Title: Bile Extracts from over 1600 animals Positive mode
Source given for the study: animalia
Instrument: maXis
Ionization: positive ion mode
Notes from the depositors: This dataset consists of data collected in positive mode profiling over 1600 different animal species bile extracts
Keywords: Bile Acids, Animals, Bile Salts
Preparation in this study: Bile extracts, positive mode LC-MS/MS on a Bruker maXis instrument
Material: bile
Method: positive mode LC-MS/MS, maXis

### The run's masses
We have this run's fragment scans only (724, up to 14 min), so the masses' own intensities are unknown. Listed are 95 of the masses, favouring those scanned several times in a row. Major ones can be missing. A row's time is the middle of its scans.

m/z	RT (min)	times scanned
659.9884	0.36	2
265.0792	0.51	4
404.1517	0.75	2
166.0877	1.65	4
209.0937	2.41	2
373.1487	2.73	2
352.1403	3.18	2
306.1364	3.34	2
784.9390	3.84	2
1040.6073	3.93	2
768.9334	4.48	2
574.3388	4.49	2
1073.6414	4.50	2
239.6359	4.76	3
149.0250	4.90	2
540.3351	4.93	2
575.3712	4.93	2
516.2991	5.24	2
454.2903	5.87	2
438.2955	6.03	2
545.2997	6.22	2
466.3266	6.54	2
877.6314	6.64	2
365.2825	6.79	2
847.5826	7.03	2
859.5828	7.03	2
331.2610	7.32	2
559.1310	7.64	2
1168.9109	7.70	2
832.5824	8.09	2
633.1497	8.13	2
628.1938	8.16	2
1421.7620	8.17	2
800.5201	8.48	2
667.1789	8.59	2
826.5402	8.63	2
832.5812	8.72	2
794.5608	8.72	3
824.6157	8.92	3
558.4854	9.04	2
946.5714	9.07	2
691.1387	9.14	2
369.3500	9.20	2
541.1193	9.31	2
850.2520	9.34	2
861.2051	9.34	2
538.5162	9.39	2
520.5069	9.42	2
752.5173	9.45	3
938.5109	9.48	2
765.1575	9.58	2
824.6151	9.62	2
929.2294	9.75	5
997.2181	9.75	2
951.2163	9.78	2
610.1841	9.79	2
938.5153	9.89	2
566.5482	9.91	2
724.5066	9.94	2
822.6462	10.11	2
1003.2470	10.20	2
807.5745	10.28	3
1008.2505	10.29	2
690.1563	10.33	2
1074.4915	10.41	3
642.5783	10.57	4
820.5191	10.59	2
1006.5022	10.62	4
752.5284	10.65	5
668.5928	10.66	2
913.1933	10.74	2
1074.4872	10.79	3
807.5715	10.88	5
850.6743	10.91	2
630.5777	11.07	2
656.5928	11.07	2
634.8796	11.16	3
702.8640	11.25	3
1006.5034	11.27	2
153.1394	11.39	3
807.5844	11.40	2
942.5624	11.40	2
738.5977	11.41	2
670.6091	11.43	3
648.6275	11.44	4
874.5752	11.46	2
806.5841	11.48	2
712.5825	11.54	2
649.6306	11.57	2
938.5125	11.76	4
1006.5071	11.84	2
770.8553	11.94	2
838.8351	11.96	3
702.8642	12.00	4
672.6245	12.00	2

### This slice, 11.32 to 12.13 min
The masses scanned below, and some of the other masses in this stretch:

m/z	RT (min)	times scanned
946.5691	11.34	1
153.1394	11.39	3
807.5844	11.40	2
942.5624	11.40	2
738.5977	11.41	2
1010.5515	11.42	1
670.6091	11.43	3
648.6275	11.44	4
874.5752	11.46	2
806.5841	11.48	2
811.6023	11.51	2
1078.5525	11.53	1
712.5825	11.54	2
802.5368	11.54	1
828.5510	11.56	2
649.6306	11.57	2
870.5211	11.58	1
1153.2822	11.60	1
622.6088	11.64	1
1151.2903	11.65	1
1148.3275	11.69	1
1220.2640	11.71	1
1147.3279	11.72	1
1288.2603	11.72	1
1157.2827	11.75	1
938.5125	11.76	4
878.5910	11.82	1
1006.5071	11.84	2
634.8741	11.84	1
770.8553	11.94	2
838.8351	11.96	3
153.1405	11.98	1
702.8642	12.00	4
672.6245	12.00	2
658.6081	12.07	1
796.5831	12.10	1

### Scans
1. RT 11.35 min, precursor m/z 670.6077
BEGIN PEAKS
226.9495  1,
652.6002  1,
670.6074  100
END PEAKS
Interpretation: Reads as inorganic or metal-containing ion. This scan alone may not settle the call.

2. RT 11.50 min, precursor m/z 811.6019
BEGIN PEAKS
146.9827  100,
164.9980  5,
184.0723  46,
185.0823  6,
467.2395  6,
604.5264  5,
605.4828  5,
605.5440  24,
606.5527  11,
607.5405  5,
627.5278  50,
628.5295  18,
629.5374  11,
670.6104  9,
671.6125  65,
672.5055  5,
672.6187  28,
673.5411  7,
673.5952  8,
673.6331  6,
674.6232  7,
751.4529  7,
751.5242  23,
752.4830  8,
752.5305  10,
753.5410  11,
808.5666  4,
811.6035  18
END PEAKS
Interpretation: Best ion formula, uncertain: C46H85NO8P+. The selected precursor is its M+1 isotope peak.

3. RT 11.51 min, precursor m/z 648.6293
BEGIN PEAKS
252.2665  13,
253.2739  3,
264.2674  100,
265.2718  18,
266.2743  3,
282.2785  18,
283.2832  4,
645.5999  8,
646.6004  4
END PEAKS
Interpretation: ceramide; Cer 18:1;O2/24:1; C42H81NO3; [M+H]+.
Assigned peaks:
- 282.2785 C18H36NO+

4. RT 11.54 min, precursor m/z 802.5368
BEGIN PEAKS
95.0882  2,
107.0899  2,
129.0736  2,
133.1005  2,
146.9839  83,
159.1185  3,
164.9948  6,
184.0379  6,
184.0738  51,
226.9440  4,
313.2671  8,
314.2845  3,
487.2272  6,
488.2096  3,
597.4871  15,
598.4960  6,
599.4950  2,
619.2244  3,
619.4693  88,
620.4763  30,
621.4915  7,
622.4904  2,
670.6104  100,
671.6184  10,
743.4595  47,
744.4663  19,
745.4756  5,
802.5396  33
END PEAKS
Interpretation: Best ion formula, uncertain: C46H77NO8P+. Likely class: Glycerophospholipids.
Assigned peaks:
- 146.9839 C4H4O4P+
- 164.9948 C4H6O5P+
- 184.0379 C4H11NO5P+
- 184.0738 C5H15NO4P+
- 487.2272 C27H36O6P+
- 744.4663 C42H67NO8P+ (loss of C4H10)
- 802.5396 precursor

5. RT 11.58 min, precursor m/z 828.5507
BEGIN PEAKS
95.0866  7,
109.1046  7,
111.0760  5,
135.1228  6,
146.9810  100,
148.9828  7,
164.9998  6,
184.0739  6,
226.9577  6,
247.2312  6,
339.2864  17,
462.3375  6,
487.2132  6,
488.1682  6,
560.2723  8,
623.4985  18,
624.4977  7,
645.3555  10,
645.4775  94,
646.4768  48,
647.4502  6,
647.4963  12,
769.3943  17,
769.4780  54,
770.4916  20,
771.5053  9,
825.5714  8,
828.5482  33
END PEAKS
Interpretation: Best ion formula, uncertain: C46H80NNaO8P+. Likely class: Glycerophospholipids.
Assigned peaks:
- 95.0866 C7H11+
- 339.2864 C19H40NaO3+
- 645.3555 C34H55NaO8P+
- 769.4780 C43H71NaO8P+ (loss of C3H9N)
- 770.4916 C43H72NaO8P+•
- 828.5482 precursor

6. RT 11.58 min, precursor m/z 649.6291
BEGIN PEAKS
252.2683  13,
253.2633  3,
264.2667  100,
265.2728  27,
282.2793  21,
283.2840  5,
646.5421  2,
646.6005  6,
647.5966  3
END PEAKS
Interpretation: The ion is C42H82NO3+. The selected precursor is its M+1 isotope peak.

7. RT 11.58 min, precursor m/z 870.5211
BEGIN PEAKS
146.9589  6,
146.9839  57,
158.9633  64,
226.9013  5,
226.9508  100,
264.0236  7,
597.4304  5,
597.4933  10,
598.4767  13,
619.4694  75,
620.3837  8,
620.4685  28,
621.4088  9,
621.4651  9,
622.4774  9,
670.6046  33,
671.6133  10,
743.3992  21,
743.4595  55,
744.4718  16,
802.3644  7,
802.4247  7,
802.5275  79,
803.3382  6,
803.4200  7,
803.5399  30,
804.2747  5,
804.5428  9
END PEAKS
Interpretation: Best ion formula, uncertain: C47H78NNaO10P+. Another ion of the same compound would help confirm this.

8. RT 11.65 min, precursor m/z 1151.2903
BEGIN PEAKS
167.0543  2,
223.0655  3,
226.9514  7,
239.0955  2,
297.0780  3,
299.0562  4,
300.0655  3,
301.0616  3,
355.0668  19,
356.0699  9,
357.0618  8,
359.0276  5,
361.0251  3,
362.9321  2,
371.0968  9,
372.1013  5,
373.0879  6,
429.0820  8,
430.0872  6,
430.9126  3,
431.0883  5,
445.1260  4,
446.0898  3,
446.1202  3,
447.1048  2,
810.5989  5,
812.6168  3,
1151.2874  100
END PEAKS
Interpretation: Reads as siloxane background ion.

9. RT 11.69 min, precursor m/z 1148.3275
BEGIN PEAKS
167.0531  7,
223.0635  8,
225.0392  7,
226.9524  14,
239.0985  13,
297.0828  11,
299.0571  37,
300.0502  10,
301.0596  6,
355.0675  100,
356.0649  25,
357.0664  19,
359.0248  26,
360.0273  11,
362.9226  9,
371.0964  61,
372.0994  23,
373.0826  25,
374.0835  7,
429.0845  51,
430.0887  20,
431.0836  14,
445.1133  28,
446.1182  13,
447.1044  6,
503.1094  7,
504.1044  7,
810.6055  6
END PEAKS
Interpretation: Reads as siloxane background ion.

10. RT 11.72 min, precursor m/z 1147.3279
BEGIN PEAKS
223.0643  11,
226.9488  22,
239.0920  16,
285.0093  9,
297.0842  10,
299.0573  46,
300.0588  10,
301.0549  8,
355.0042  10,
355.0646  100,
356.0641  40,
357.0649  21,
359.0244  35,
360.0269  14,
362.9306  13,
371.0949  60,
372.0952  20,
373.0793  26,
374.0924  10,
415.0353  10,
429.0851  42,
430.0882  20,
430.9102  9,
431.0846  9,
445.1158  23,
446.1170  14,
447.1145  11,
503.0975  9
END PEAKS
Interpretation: Reads as siloxane background ion.

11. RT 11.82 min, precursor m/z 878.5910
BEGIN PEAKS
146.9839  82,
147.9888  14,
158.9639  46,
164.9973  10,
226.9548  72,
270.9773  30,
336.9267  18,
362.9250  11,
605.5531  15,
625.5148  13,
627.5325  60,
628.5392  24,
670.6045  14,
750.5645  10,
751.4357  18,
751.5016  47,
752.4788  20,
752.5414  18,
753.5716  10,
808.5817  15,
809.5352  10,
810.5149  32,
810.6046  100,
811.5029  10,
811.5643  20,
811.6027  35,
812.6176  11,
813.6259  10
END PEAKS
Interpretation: Best ion formula, uncertain: C47H86NNaO10P+. Another ion of the same compound would help confirm this.
Assigned peaks:
- 146.9839 C4H4O4P+
- 628.5392 C35H76NNaO4P+

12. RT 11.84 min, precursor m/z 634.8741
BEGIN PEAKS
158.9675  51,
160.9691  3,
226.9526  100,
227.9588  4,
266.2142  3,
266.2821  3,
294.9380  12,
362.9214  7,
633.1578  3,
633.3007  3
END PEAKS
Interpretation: Reads as salt cluster ion.

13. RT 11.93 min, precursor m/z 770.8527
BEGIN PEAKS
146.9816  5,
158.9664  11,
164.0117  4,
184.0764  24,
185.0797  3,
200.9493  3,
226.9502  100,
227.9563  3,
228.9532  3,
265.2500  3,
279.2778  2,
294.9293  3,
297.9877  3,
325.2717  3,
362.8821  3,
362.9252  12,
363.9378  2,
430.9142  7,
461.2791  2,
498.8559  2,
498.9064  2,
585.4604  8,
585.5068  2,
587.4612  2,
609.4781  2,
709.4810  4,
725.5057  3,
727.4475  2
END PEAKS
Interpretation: Reads as salt cluster ion. This scan alone may not settle the call.

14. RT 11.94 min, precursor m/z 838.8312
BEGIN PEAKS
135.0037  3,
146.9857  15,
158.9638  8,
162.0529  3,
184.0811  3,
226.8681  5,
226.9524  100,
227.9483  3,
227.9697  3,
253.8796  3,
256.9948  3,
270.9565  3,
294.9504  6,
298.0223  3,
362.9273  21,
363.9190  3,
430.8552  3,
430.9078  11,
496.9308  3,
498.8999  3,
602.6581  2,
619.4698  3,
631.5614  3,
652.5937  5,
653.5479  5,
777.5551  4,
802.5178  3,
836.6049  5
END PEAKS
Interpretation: Likely salt cluster ion: C12H8O20F6Na11+. This scan alone may not settle the call.

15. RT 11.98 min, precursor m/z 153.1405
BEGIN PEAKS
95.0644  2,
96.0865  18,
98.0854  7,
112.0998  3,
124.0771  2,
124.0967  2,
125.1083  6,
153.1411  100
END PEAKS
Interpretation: Low-mass fragments fit 125.1083 C7H13N2+. No formula scored well. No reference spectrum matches.

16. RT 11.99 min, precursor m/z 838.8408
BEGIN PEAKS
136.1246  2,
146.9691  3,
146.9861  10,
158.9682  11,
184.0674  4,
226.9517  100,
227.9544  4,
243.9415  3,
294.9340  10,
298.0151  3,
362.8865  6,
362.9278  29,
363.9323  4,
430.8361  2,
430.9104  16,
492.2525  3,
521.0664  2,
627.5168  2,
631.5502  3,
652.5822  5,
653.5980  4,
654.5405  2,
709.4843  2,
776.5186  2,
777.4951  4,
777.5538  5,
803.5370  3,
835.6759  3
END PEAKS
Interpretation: Reads as salt cluster ion.

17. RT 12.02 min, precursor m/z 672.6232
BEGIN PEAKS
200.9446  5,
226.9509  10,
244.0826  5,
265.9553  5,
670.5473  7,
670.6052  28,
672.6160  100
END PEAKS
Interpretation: Reads as inorganic or metal-containing ion. This scan alone may not settle the call.

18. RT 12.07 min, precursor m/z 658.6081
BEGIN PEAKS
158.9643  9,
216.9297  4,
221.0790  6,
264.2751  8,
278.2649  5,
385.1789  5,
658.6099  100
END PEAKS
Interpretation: Best ion formula, uncertain: C43H80NO3+. This scan alone may not settle the call.

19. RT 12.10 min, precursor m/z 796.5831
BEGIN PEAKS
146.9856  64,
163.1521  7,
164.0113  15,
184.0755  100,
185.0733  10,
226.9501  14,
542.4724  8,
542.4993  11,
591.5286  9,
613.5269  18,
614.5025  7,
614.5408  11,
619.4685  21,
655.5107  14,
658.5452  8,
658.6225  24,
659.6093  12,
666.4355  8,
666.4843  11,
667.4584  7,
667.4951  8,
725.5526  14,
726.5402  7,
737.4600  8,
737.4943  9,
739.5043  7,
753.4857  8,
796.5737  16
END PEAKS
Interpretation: Best ion formula, uncertain: C45H83NO8P+.
Assigned peaks:
- 146.9856 C4H4O4P+
- 164.0113 C4H7NO4P+
- 184.0755 C12H10NO+
- 542.4724 C32H65NO3P+
- 619.4685 C34H68O7P+
- 655.5107 C38H72O6P+
- 658.5452 C41H72NO5+
- 666.4843 C38H69NO6P+
- 725.5526 C42H78O7P+ (loss of C3H5NO)
- 726.5402 C41H77NO7P+ (loss of C4H6O)

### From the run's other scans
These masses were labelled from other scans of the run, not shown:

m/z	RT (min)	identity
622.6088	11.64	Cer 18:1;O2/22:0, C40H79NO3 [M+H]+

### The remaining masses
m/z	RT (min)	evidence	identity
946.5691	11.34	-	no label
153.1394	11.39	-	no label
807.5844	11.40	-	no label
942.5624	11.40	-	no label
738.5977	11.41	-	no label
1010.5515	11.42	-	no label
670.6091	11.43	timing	probably [M+Na]+ of the molecule that gives 648.6275 (Cer 18:1;O2/24:1)
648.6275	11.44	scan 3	Cer 18:1;O2/24:1, C42H81NO3 [M+H]+
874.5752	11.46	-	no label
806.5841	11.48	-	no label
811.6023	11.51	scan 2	perhaps an isotope peak of C46H85NO8P+
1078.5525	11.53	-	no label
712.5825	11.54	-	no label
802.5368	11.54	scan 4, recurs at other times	tentatively C46H77NO8P+ (perhaps background, or a peak's tail)
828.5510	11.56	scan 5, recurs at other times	tentatively C46H80NNaO8P+ (perhaps background, or a peak's tail)
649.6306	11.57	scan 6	perhaps an isotope peak of C42H82NO3+
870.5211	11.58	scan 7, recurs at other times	tentatively C47H78NNaO10P+ (perhaps background, or a peak's tail)
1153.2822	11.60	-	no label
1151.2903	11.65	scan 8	probably a siloxane background ion
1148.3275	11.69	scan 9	probably a siloxane background ion
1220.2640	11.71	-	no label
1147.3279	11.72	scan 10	probably a siloxane background ion
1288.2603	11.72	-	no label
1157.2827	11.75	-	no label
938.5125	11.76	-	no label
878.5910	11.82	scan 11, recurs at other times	tentatively C47H86NNaO10P+ (perhaps background, or a peak's tail)
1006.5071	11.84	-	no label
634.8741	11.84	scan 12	probably a salt cluster ion
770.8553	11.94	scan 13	probably a salt cluster ion
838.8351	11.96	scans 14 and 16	probably a salt cluster ion
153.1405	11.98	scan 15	no label
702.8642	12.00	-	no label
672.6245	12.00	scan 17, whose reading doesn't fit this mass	no label
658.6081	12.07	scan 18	tentatively C43H80NO3+
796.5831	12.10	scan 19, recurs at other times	tentatively C45H83NO8P+ (perhaps background, or a peak's tail)

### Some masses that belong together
- At 11.44 min, 2 masses probably come from one molecule, Cer 18:1;O2/24:1 (C42H81NO3): 648.6275 [M+H]+ and 670.6091 [M+Na]+.